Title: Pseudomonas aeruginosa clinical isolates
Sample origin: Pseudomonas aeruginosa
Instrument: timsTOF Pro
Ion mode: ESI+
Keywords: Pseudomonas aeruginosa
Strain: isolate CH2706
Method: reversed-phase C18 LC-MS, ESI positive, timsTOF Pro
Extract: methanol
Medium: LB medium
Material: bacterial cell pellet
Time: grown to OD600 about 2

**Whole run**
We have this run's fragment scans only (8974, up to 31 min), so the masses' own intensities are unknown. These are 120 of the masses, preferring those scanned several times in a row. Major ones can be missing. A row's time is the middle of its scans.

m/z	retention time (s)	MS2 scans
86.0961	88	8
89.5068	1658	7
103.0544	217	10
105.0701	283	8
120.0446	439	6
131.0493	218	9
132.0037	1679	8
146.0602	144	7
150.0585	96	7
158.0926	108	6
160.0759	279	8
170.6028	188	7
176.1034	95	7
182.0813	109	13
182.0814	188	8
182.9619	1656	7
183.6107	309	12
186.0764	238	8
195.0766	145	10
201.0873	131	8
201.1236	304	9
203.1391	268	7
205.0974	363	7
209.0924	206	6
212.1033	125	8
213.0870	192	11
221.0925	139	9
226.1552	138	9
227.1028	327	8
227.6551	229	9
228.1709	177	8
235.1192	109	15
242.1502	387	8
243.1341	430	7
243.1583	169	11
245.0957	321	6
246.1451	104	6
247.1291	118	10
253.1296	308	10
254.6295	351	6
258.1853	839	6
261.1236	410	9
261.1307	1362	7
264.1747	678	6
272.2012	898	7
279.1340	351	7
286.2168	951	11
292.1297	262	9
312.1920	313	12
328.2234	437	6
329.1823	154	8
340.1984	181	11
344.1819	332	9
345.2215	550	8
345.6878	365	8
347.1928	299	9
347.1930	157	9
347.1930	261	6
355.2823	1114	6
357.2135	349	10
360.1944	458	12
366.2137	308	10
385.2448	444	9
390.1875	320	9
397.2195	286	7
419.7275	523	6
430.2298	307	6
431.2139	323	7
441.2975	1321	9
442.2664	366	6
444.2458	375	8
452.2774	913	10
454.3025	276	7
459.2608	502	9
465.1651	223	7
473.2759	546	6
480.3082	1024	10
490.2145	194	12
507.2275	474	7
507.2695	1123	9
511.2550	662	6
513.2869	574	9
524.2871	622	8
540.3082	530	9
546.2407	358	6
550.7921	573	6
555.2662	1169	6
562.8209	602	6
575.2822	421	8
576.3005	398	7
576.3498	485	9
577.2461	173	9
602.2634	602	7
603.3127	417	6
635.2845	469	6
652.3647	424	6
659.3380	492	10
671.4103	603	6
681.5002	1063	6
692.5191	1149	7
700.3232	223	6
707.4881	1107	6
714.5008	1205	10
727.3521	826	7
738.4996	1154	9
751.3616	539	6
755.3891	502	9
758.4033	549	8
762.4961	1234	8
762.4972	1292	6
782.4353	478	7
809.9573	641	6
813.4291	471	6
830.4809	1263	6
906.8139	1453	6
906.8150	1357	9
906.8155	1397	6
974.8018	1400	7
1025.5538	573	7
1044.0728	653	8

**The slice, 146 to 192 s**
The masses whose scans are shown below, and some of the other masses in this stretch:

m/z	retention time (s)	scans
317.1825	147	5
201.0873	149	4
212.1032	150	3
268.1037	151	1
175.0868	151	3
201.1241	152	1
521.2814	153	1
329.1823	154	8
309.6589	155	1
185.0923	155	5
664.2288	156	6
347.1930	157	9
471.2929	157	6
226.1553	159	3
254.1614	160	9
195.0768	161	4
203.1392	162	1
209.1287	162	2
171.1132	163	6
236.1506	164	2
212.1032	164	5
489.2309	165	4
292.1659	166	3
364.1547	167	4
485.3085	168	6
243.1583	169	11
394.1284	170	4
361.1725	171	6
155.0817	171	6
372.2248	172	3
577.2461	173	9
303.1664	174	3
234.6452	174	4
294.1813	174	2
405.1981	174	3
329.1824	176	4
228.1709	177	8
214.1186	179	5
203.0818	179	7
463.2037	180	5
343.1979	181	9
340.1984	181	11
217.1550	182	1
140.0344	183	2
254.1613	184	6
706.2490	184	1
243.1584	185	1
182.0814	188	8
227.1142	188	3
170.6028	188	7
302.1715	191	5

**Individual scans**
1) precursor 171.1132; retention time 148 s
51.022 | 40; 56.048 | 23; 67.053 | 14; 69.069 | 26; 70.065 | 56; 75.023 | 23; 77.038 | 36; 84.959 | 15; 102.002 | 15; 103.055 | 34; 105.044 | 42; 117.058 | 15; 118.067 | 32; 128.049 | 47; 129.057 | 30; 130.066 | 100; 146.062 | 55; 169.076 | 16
Ion formula probably C8H15N2O2+. A better scan would help confirm this. Some main peaks are unassigned, so the spectrum may be mixed.

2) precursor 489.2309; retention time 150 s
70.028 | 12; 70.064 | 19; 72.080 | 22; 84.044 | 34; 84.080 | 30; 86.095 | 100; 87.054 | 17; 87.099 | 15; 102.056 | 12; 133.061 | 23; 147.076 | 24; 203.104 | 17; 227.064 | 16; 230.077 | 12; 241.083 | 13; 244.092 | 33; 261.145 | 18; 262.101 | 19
Ion formula probably C19H33N6O9+. A better scan would help confirm this.
Peak assignments: 70.028 C3H4NO+ | 70.064 C4H8N+ | 72.080 C4H10N+ | 84.044 C4H6NO+ | 84.080 C5H10N+ | 102.056 C4H8NO2+ | 133.061 C4H9N2O3+ | 147.076 C5H11N2O3+ | 203.104 C9H11N6+ | 230.077 C8H12N3O5+ | 244.092 C7H12N6O4+• | 261.145 C11H21N2O5+ | 262.101 C7H14N6O5+•

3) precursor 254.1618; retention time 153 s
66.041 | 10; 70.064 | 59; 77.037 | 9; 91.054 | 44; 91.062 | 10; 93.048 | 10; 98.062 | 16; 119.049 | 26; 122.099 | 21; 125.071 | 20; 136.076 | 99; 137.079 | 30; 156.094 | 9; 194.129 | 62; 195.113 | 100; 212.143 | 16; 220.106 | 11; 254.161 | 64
Ion formula probably C11H20N5O2+.
Structure candidates for C11H19N5O2 [M+H]+, most likely first: Verpacamide A, NC(N)=NCCCC1NC(=O)C2CCCN2C1=O (0.33) | none of these (0.67)
Peak assignments: 91.054 C7H7+ | 119.049 C8H7O+ | 125.071 C6H9N2O+ | 136.076 C8H10NO+ | 194.129 C10H16N3O+ (CH4N2O lost) | 195.113 C10H15N2O2+ (CH5N3 lost) | 254.161 precursor

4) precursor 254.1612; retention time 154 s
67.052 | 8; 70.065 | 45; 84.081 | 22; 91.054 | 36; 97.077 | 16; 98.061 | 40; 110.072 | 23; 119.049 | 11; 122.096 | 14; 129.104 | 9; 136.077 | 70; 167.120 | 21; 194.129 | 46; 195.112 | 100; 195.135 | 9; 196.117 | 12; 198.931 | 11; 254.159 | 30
Ion C11H20N5O2+, likely [M+H]+ of C11H19N5O2; structure open.
Structure candidates for C11H19N5O2 [M+H]+, most likely first: Verpacamide A, NC(N)=NCCCC1NC(=O)C2CCCN2C1=O (0.38) | none of these (0.62)
Peak assignments: 70.065 C4H8N+ | 84.081 C5H10N+ | 91.054 C7H7+ | 97.077 C5H9N2+ | 98.061 C5H8NO+ | 110.072 C5H8N3+ | 119.049 C8H7O+ | 122.096 C8H12N+ | 136.077 C8H10NO+ | 194.129 C10H16N3O+ (CH4N2O lost) | 195.112 C10H15N2O2+ (CH5N3 lost) | 254.159 precursor

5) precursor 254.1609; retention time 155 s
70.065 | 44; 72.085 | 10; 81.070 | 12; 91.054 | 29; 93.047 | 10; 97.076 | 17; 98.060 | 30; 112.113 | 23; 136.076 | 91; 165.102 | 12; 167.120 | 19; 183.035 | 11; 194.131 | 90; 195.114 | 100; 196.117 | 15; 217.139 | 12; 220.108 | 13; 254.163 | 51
Ion C11H20N5O2+, likely [M+H]+ of C11H19N5O2; structure open.
Structure candidates for C11H19N5O2 [M+H]+, most likely first: Verpacamide A, NC(N)=NCCCC1NC(=O)C2CCCN2C1=O (0.38) | none of these (0.62)
Peak assignments: 70.065 C4H8N+ | 81.070 C6H9+ | 91.054 C7H7+ | 97.076 C5H9N2+ | 98.060 C5H8NO+ | 112.113 C7H14N+ | 136.076 C8H10NO+ | 165.102 C9H13N2O+ (C2H7N3O lost) | 195.114 C10H15N2O2+ (CH5N3 lost) | 254.163 precursor

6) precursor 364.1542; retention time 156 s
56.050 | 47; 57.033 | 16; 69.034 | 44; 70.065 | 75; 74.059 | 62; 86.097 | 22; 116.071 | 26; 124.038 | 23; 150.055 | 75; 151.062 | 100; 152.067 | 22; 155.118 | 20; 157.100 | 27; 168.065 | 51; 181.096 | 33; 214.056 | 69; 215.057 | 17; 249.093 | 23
Ion C14H26N3O6S+, likely [M+H]+ of C14H25N3O6S; structure open.
Structure candidates for C14H25N3O6S [M+H]+, most likely first: CC(O)C(N)C(=O)NC(CCS(C)=O)C(=O)N1CCCC1C(=O)O (in silico) (0.18) | none of these (0.82)
Peak assignments: 56.050 C3H6N+ | 57.033 C3H5O+ | 69.034 C4H5O+ | 70.065 C4H8N+ | 86.097 C5H12N+ | 116.071 C5H10NO2+ | 150.055 C8H8NO2+ | 155.118 C8H15N2O+ | 168.065 C8H10NO3+ | 214.056 C12H10N2S+• | 249.093 C12H15N3OS+•

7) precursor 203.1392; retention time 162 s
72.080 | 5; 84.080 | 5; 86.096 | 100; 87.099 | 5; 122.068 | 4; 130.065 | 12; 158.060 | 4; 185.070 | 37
Ion C9H19N2O3+, likely [M+H]+ of C9H18N2O3; structure open.
Peak assignments: 72.080 C4H10N+ | 84.080 C5H10N+ | 86.096 C5H12N+

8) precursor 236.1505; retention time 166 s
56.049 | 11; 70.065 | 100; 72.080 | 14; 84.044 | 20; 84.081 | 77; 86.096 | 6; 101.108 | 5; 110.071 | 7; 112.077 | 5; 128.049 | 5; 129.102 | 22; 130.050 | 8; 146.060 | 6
Ion formula C11H18N5O+; adduct and structure open. Another ion of the same compound would help confirm this.
Peak assignments: 56.049 C3H6N+ | 70.065 C4H8N+ | 72.080 C4H10N+ | 84.044 C4H6NO+ | 84.081 C5H10N+ | 86.096 C5H12N+ | 101.108 C5H13N2+ | 110.071 C5H8N3+ | 112.077 C6H10NO+ | 128.049 C9H6N+ | 129.102 C6H13N2O+ | 146.060 C9H8NO+ (C2H10N4 lost)

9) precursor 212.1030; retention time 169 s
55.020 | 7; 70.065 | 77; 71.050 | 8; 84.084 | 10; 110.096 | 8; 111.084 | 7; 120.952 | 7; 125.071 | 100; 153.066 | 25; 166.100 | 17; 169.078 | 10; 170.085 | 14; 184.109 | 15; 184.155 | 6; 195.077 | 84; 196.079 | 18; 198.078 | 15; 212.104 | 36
Ion C9H14N3O3+, likely [M+H]+ of C9H13N3O3; structure open. Likely class: Carboxylic acids and derivatives.
Structure candidates for C9H13N3O3 [M+H]+, most likely first: NC(=O)CC1NC(=O)C2CCCN2C1=O (in silico) (0.12) | none of these (0.88)
Peak assignments: 70.065 C4H8N+ | 71.050 C4H7O+ | 110.096 C7H12N+ | 125.071 C6H9N2O+ (C3H5NO2 lost) | 153.066 C7H9N2O2+ (C2H5NO lost) | 184.109 C8H14N3O2+ (CO lost) | 195.077 C9H11N2O3+ (NH3 lost) | 212.104 precursor

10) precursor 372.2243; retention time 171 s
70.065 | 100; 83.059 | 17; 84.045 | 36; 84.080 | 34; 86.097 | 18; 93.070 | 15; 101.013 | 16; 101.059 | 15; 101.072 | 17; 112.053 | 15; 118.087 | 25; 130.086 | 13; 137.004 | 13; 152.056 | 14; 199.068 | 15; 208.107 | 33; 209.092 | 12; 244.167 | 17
Ion C16H30N5O5+, likely [M+H]+ of C16H29N5O5; structure open.
Structure candidates, most likely first: Gln-Pro-Lys, NCCCCC(NC(=O)C1CCCN1C(=O)C(N)CCC(N)=O)C(=O)O as [M+H]+ (0.44) | PyroGlu-Pro-Lys, NCCCCC(NC(=O)C1CCCN1C(=O)C1CCC(=O)N1)C(=O)O as [M+NH4]+ (0.04) | none of these (0.52)
Peak assignments: 70.065 C4H8N+ | 84.045 C4H6NO+ | 84.080 C5H10N+ | 86.097 C5H12N+ | 93.070 C7H9+ | 101.072 C4H9N2O+ | 118.087 C5H12NO2+ | 130.086 C6H12NO2+ | 152.056 C4H10NO5+ | 208.107 C10H14N3O2+ | 209.092 C10H13N2O3+

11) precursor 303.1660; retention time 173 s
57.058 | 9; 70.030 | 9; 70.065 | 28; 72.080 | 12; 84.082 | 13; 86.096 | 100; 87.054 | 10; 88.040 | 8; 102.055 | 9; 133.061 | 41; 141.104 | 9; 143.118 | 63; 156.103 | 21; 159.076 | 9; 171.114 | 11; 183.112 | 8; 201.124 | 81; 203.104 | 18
Ion C12H23N4O5+, likely [M+H]+ of C12H22N4O5; structure open. Likely class: Polypeptides.
Structure candidates for C12H22N4O5 [M+H]+, most likely first: Gly-Leu-Asn, CC(C)CC(NC(=O)CN)C(=O)NC(CC(N)=O)C(=O)O (0.11) | none of these (0.89)
Peak assignments: 70.030 C3H4NO+ | 70.065 C4H8N+ | 84.082 C5H10N+ | 86.096 C5H12N+ | 88.040 C3H6NO2+ | 102.055 C4H8NO2+ | 133.061 C4H9N2O3+ | 143.118 C7H15N2O+ | 156.103 C8H14NO2+ | 159.076 C6H11N2O3+ | 183.112 C9H15N2O2+ | 201.124 C9H17N2O3+ | 203.104 C8H15N2O4+

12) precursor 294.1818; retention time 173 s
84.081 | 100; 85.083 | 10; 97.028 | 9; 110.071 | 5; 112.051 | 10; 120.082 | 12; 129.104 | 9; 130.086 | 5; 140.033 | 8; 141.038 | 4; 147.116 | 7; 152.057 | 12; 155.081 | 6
Ion formula probably C15H24N3O3+.
Structure candidates for C15H23N3O3 [M+H]+, most likely first: Lysylphenylalanine, NCCCCC(N)C(=O)NC(Cc1ccccc1)C(=O)O (0.38) | phenylalanyllysine, NCCCCC(NC(=O)C(N)Cc1ccccc1)C(=O)O (0.05) | none of these (0.57)
Peak assignments: 84.081 C5H10N+ | 97.028 C5H5O2+ | 110.071 C5H8N3+ | 112.051 C4H6N3O+ | 130.086 C6H12NO2+ | 147.116 C11H15+ | 155.081 C7H11N2O2+

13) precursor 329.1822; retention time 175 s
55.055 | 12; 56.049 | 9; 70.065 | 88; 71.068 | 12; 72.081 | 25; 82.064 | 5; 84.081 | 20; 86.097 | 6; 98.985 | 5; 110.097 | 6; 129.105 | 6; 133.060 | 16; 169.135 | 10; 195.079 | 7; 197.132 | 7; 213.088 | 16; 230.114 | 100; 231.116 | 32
Ion C14H25N4O5+, likely [M+H]+ of C14H24N4O5; structure open.
Structure candidates for C14H24N4O5 [M+H]+, most likely first: Val-Pro-Asn, CC(C)C(N)C(=O)N1CCCC1C(=O)NC(CC(N)=O)C(=O)O (0.59) | none of these (0.41)
Peak assignments: 55.055 C4H7+ | 56.049 C3H6N+ | 70.065 C4H8N+ | 72.081 C4H10N+ | 84.081 C5H10N+ | 86.097 C5H12N+ | 110.097 C7H12N+ | 133.060 C4H9N2O3+ | 169.135 C9H17N2O+ | 213.088 C9H13N2O4+ | 230.114 C9H16N3O4+ (C5H9NO lost)

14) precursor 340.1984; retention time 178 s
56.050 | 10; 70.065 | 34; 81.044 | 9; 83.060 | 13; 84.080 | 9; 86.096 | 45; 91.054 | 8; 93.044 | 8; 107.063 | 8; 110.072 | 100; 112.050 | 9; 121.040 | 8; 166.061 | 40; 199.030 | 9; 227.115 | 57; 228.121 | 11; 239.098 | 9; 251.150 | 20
Ion formula probably C15H26N5O4+.
Structure candidates for C15H25N5O4 [M+H]+, most likely first: CCC(C)C(N)C(=O)NC(Cc1cnc[nH]1)C(=O)NC(C)C(=O)O (0.14) | CC(C)CC(N)C(=O)NC(Cc1cnc[nH]1)C(=O)NC(C)C(=O)O (0.11) | CC(C)CC(N)C(=O)NC(C)C(=O)NC(Cc1cnc[nH]1)C(=O)O (0.07) | COC(=O)CNC(=O)C(Cc1cnc[nH]1)NC(=O)C(N)CC(C)C (0.05) | none of these (0.63)
Peak assignments: 56.050 C3H6N+ | 70.065 C4H8N+ | 83.060 C4H7N2+ | 84.080 C5H10N+ | 86.096 C5H12N+ | 91.054 C7H7+ | 93.044 C5H5N2+ | 110.072 C5H8N3+ | 112.050 C4H6N3O+ | 121.040 C6H5N2O+ | 166.061 C7H8N3O2+ | 227.115 C9H15N4O3+ | 228.121 C9H16N4O3+• | 251.150 C12H19N4O2+ (C3H7NO2 lost)

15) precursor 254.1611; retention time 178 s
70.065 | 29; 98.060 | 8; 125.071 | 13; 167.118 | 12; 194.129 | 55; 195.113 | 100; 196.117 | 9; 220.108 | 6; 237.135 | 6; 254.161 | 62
Ion formula C11H20N5O2+; adduct and structure open.
Peak assignments: 70.065 C4H8N+ | 98.060 C5H8NO+ | 125.071 C6H9N2O+ | 167.118 C9H15N2O+ (C2H5N3O lost) | 194.129 C10H16N3O+ (CH4N2O lost) | 195.113 C10H15N2O2+ (CH5N3 lost) | 237.135 C11H17N4O2+ (NH3 lost) | 254.161 precursor

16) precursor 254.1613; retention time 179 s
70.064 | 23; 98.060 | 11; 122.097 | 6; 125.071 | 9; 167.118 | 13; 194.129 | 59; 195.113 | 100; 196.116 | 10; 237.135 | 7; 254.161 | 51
Tentatively Verpacamide A, NC(N)=NCCCC1NC(=O)C2CCCN2C1=O or a related isomer (C11H19N5O2, [M+H]+).
Peak assignments: 70.064 C4H8N+ | 98.060 C5H8NO+ | 122.097 C8H12N+ | 125.071 C6H9N2O+ | 167.118 C9H15N2O+ (C2H5N3O lost) | 194.129 C10H16N3O+ (CH4N2O lost) | 195.113 C10H15N2O2+ (CH5N3 lost) | 237.135 C11H17N4O2+ (NH3 lost) | 254.161 precursor

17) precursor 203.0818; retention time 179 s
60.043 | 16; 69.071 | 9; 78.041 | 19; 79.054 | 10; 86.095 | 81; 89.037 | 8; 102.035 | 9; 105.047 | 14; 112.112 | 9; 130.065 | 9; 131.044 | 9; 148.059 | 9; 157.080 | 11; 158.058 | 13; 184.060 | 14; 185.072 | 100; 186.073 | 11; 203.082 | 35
Tentatively Vasicinone, O=c1c2ccccc2nc2n1CCC2O (C11H10N2O2, [M+H]+).

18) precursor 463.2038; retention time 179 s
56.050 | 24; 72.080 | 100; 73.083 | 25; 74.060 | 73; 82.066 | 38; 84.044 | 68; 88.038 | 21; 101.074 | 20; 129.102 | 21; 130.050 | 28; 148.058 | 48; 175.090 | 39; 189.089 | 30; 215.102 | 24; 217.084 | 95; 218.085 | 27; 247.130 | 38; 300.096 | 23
Ion C18H31N4O10+, likely [M+H]+ of C18H30N4O10; structure open. Likely class: Polypeptides. A better scan would help confirm this.
Peak assignments: 56.050 C3H6N+ | 72.080 C4H10N+ | 74.060 C3H8NO+ | 82.066 C5H8N+ | 84.044 C4H6NO+ | 129.102 C6H13N2O+ | 130.050 C5H8NO3+ | 189.089 C10H11N3O+• | 215.102 C9H15N2O4+ | 217.084 C11H11N3O2+• | 300.096 C12H16N2O7+•

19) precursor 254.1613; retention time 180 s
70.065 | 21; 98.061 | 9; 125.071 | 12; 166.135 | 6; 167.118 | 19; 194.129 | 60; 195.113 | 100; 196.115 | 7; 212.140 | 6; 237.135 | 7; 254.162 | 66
Tentatively Verpacamide A, NC(N)=NCCCC1NC(=O)C2CCCN2C1=O or a related isomer (C11H19N5O2, [M+H]+). Likely class: Carboxylic acids and derivatives.
Peak assignments: 70.065 C4H8N+ | 98.061 C5H8NO+ | 125.071 C6H9N2O+ | 166.135 C9H16N3+ (C2H4N2O2 lost) | 167.118 C9H15N2O+ (C2H5N3O lost) | 194.129 C10H16N3O+ (CH4N2O lost) | 195.113 C10H15N2O2+ (CH5N3 lost) | 212.140 C10H18N3O2+ (CH2N2 lost) | 237.135 C11H17N4O2+ (NH3 lost) | 254.162 precursor

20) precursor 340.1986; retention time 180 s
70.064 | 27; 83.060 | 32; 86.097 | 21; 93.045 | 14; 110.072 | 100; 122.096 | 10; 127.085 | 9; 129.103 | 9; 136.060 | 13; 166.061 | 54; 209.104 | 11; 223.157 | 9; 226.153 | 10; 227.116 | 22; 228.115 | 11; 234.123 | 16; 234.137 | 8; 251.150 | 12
Ion formula probably C15H26N5O4+.
Structure candidates for C15H25N5O4 [M+H]+, most likely first: CCC(C)C(N)C(=O)NC(Cc1cnc[nH]1)C(=O)NC(C)C(=O)O (0.09) | CC(C)CC(NC(=O)C(N)Cc1cnc[nH]1)C(=O)NC(C)C(=O)O (0.06) | CC(C)CC(N)C(=O)NC(Cc1cnc[nH]1)C(=O)NC(C)C(=O)O (0.05) | CCC(C)C(NC(=O)C(N)Cc1cnc[nH]1)C(=O)NC(C)C(=O)O (0.05) | CC(C)CC(N)C(=O)NC(C)C(=O)NC(Cc1cnc[nH]1)C(=O)O (0.04) | none of these (0.71)
Peak assignments: 70.064 C4H8N+ | 83.060 C4H7N2+ | 86.097 C5H12N+ | 93.045 C5H5N2+ | 122.096 C8H12N+ | 129.103 C6H13N2O+ | 136.060 C4H10NO4+ | 166.061 C7H8N3O2+ | 209.104 C9H13N4O2+ | 251.150 C12H19N4O2+ (C3H7NO2 lost)

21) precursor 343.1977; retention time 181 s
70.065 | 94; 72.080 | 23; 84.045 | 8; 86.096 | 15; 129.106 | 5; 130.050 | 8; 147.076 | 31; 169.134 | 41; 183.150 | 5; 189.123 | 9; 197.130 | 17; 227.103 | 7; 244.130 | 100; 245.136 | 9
Tentatively Val-Pro-Gln, CC(C)C(N)C(=O)N1CCCC1C(=O)NC(CCC(N)=O)C(=O)O or a related isomer (C15H26N4O5, [M+H]+).
Peak assignments: 70.065 C4H8N+ | 72.080 C4H10N+ | 84.045 C4H6NO+ | 86.096 C5H12N+ | 130.050 C5H8NO3+ | 147.076 C5H11N2O3+ | 169.134 C9H17N2O+ | 183.150 C10H19N2O+ | 189.123 C8H17N2O3+ | 197.130 C10H17N2O2+ | 227.103 C10H15N2O4+ | 244.130 C10H18N3O4+ (C5H9NO lost)

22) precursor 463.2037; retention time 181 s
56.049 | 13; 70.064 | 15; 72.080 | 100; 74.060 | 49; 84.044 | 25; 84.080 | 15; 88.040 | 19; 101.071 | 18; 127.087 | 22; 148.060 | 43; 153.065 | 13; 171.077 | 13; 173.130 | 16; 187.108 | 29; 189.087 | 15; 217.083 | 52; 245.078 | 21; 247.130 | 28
Ion C18H31N4O10+, likely [M+H]+ of C18H30N4O10; structure open. Likely class: Polypeptides.
Peak assignments: 56.049 C3H6N+ | 72.080 C4H10N+ | 74.060 C3H8NO+ | 84.044 C4H6NO+ | 88.040 C3H6NO2+ | 101.071 C4H9N2O+ | 127.087 C6H11N2O+ | 148.060 C5H10NO4+ | 153.065 C7H9N2O2+ | 171.077 C7H11N2O3+ | 187.108 C8H15N2O3+ | 189.087 C7H13N2O4+ | 217.083 C8H13N2O5+ | 247.130 C10H19N2O5+

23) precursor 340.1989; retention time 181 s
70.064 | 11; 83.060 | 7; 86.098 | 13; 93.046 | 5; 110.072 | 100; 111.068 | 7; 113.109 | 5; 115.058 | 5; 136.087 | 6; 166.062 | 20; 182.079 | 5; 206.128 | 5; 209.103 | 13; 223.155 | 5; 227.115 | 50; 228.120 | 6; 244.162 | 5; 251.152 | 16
Tentatively CCC(C)C(N)C(=O)NC(Cc1cnc[nH]1)C(=O)NC(C)C(=O)O or a related isomer (C15H25N5O4, [M+H]+).
Structure candidates for C15H25N5O4 [M+H]+, most likely first: CCC(C)C(N)C(=O)NC(Cc1cnc[nH]1)C(=O)NC(C)C(=O)O (0.46) | CC(C)CC(N)C(=O)NC(Cc1cnc[nH]1)C(=O)NC(C)C(=O)O (0.04) | none of these (0.50)
Peak assignments: 83.060 C4H7N2+ | 110.072 C5H8N3+ | 136.087 C7H10N3+ | 166.062 C9H10O3+• | 206.128 C11H16N3O+ | 209.103 C9H13N4O2+ | 223.155 C11H19N4O+ | 227.115 C9H15N4O3+

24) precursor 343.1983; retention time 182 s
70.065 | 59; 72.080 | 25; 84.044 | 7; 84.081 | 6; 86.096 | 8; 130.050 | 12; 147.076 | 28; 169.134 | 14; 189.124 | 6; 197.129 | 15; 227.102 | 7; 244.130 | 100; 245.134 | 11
Tentatively Val-Pro-Gln, CC(C)C(N)C(=O)N1CCCC1C(=O)NC(CCC(N)=O)C(=O)O or a related isomer (C15H26N4O5, [M+H]+).
Peak assignments: 70.065 C4H8N+ | 72.080 C4H10N+ | 84.044 C4H6NO+ | 84.081 C5H10N+ | 86.096 C5H12N+ | 130.050 C5H8NO3+ | 147.076 C5H11N2O3+ | 169.134 C9H17N2O+ | 189.124 C8H17N2O3+ | 197.129 C10H17N2O2+ | 244.130 C10H18N3O4+ (C5H9NO lost)

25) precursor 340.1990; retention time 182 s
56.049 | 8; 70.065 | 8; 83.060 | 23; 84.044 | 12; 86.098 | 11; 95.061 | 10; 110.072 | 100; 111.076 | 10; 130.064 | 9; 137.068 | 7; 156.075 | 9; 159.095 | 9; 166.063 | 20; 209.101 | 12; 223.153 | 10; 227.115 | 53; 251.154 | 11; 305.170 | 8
Ion C15H26N5O4+, likely [M+H]+ of C15H25N5O4; structure open. A better scan would help confirm this.
Structure candidates for C15H25N5O4 [M+H]+, most likely first: CCC(C)C(NC(=O)C(N)Cc1cnc[nH]1)C(=O)NC(C)C(=O)O (0.10) | CCC(C)C(N)C(=O)NC(Cc1cnc[nH]1)C(=O)NC(C)C(=O)O (0.07) | CC(C)CC(N)C(=O)NC(Cc1cnc[nH]1)C(=O)NC(C)C(=O)O (0.07) | CC(C)CC(NC(=O)C(N)Cc1cnc[nH]1)C(=O)NC(C)C(=O)O (0.06) | none of these (0.70)
Peak assignments: 56.049 C3H6N+ | 70.065 C4H8N+ | 83.060 C4H7N2+ | 84.044 C4H6NO+ | 95.061 C5H7N2+ | 110.072 C5H8N3+ | 166.063 C9H10O3+•

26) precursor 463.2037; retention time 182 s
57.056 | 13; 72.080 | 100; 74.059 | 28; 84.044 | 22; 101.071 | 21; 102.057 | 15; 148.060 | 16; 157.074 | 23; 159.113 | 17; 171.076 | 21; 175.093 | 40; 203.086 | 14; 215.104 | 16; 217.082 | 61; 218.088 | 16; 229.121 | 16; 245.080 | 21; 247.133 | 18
Ion C18H31N4O10+, likely [M+H]+ of C18H30N4O10; structure open. Likely class: Polypeptides. A better scan would help confirm this.
Peak assignments: 72.080 C4H10N+ | 84.044 C4H6NO+ | 101.071 C4H9N2O+ | 148.060 C5H10NO4+ | 159.113 C7H15N2O2+ | 171.076 C7H11N2O3+ | 203.086 C16H11+ | 217.082 C8H13N2O5+ | 229.121 C13H15N3O+• | 245.080 C12H11N3O3+• | 247.133 C15H19O3+

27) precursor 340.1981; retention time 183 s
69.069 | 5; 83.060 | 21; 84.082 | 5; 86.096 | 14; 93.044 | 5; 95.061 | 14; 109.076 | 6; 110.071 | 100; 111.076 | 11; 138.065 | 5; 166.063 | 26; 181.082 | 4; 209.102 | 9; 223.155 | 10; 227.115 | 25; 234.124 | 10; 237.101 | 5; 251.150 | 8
Tentatively CCC(C)C(N)C(=O)NC(Cc1cnc[nH]1)C(=O)NC(C)C(=O)O or a related isomer (C15H25N5O4, [M+H]+). Likely class: Polypeptides.
Structure candidates for C15H25N5O4 [M+H]+, most likely first: CCC(C)C(N)C(=O)NC(Cc1cnc[nH]1)C(=O)NC(C)C(=O)O (0.46) | CC(C)CC(N)C(=O)NC(Cc1cnc[nH]1)C(=O)NC(C)C(=O)O (0.04) | none of these (0.50)
Peak assignments: 83.060 C4H7N2+ | 86.096 C5H12N+ | 93.044 C5H5N2+ | 95.061 C5H7N2+ | 109.076 C6H9N2+ | 110.071 C5H8N3+ | 166.063 C9H10O3+• | 223.155 C11H19N4O+ | 234.124 C12H16N3O2+ | 251.150 C12H19N4O2+ (C3H7NO2 lost)

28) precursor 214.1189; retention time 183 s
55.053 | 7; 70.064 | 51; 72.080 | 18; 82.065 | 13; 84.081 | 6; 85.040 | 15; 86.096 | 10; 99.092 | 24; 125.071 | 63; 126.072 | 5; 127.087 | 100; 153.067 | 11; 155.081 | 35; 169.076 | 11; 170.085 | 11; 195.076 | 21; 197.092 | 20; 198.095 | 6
Ion formula C9H16N3O3+; adduct and structure open.
Structure candidates for C9H15N3O3 [M+H]+, most likely first: 2-[(2S,5S)-3,6-dioxo-5-propan-2-ylpiperazin-2-yl]acetamide, CC(C)C1NC(=O)C(CC(N)=O)NC1=O (in silico) (0.16) | 3-amino-4-[(2S)-2-formylpyrrolidin-1-yl]-4-oxobutanamide, NC(=O)CC(N)C(=O)N1CCCC1C=O (0.11) | none of these (0.73)
Peak assignments: 70.064 C4H8N+ | 72.080 C4H10N+ | 82.065 C5H8N+ | 84.081 C5H10N+ | 85.040 C3H5N2O+ | 86.096 C5H12N+ | 99.092 C5H11N2+ | 125.071 C6H9N2O+ (C3H7NO2 lost) | 127.087 C6H11N2O+ (C3H5NO2 lost) | 153.067 C7H9N2O2+ (C2H7NO lost) | 155.081 C7H11N2O2+ (C2H5NO lost) | 197.092 C9H13N2O3+ (NH3 lost)

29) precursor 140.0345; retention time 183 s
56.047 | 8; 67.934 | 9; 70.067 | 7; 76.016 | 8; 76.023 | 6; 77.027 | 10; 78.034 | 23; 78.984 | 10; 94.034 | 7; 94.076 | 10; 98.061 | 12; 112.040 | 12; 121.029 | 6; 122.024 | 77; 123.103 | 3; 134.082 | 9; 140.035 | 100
Ion C6H6NO3+, likely [M+H]+ of C6H5NO3; structure open.
Structure candidates for C6H5NO3 [M+H]+, most likely first: 6-hydroxynicotinate, O=C(O)c1ccc(=O)[nH]c1 (0.19) | 5-hydroxy-6-oxo-1H-pyridine-2-carbaldehyde, O=Cc1ccc(O)c(=O)[nH]1 (0.05) | none of these (0.76)
Peak assignments: 78.034 C5H4N+ (CH2O3 lost) | 112.040 C5H6NO2+ (CO lost) | 122.024 C6H4NO2+ (H2O lost) | 140.035 precursor

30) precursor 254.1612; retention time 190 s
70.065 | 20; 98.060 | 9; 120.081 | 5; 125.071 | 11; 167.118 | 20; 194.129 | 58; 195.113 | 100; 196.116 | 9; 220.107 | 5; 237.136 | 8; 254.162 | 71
Ion formula C11H20N5O2+; adduct and structure open. Likely class: Carboxylic acids and derivatives.
Peak assignments: 70.065 C4H8N+ | 98.060 C5H8NO+ | 120.081 C8H10N+ | 125.071 C6H9N2O+ | 167.118 C9H15N2O+ (C2H5N3O lost) | 194.129 C10H16N3O+ (CH4N2O lost) | 195.113 C10H15N2O2+ (CH5N3 lost) | 237.136 C11H17N4O2+ (NH3 lost) | 254.162 precursor

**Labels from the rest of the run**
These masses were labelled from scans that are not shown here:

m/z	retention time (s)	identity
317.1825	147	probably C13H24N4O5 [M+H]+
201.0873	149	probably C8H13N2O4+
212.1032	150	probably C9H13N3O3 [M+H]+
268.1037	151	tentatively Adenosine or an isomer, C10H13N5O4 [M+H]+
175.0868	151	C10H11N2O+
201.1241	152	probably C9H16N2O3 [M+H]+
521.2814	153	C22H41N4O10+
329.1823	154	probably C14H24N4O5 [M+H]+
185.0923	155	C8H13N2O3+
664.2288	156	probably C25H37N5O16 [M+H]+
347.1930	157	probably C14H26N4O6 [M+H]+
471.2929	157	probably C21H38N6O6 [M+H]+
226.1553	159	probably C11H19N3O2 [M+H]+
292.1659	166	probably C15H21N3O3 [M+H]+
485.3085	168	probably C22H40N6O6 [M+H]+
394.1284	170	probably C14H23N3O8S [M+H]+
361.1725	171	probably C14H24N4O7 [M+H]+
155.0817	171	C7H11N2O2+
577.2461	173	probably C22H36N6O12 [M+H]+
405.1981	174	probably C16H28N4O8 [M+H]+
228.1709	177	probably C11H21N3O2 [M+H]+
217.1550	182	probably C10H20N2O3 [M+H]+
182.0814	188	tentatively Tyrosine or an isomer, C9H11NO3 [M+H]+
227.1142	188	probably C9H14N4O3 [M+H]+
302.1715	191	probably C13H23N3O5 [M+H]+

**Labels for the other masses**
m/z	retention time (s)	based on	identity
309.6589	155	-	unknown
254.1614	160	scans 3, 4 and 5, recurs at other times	probably C11H19N5O2 [M+H]+ (perhaps background, or a peak's tail)
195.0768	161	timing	probably [M+H-NH3]+ of the molecule that gives 212.1032 (C9H13N3O3)
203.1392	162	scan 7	probably C9H18N2O3 [M+H]+
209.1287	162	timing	probably [M+H-NH3]+ of the molecule that gives 226.1553 (C11H19N3O2)
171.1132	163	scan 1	tentatively C8H15N2O2+ (the spectrum may be mixed)
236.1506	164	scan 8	probably C11H18N5O+
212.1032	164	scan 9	probably C9H13N3O3 [M+H]+
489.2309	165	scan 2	tentatively C19H33N6O9+
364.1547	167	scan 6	probably C14H25N3O6S [M+H]+
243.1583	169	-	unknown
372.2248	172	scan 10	probably C16H29N5O5 [M+H]+
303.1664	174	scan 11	probably C12H22N4O5 [M+H]+
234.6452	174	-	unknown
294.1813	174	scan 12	tentatively C15H24N3O3+
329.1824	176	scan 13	probably C14H24N4O5 [M+H]+
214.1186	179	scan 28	C9H16N3O3+
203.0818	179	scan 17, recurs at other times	tentatively Vasicinone, C11H10N2O2 [M+H]+ (perhaps background, or a peak's tail)
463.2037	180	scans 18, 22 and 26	probably C18H30N4O10 [M+H]+
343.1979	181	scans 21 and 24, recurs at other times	tentatively Val-Pro-Gln or an isomer, C15H26N4O5 [M+H]+ (perhaps background, or a peak's tail)
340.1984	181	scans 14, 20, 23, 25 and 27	tentatively CCC(C)C(N)C(=O)NC(Cc1cnc[nH]1)C(=O)NC(C)C(=O)O or an isomer, C15H25N5O4 [M+H]+
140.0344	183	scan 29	probably C6H5NO3 [M+H]+
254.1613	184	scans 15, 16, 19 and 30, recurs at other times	tentatively Verpacamide A or an isomer, C11H19N5O2 [M+H]+ (perhaps background, or a peak's tail)
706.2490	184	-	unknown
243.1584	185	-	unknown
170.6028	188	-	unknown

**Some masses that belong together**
- At 159 s, 2 masses probably come from one molecule, C11H19N3O2: 226.1553 [M+H]+ and 209.1287 [M+H-NH3]+.
- At 164 s, 2 masses probably come from one molecule, C9H13N3O3: 212.1032 [M+H]+ and 195.0768 [M+H-NH3]+.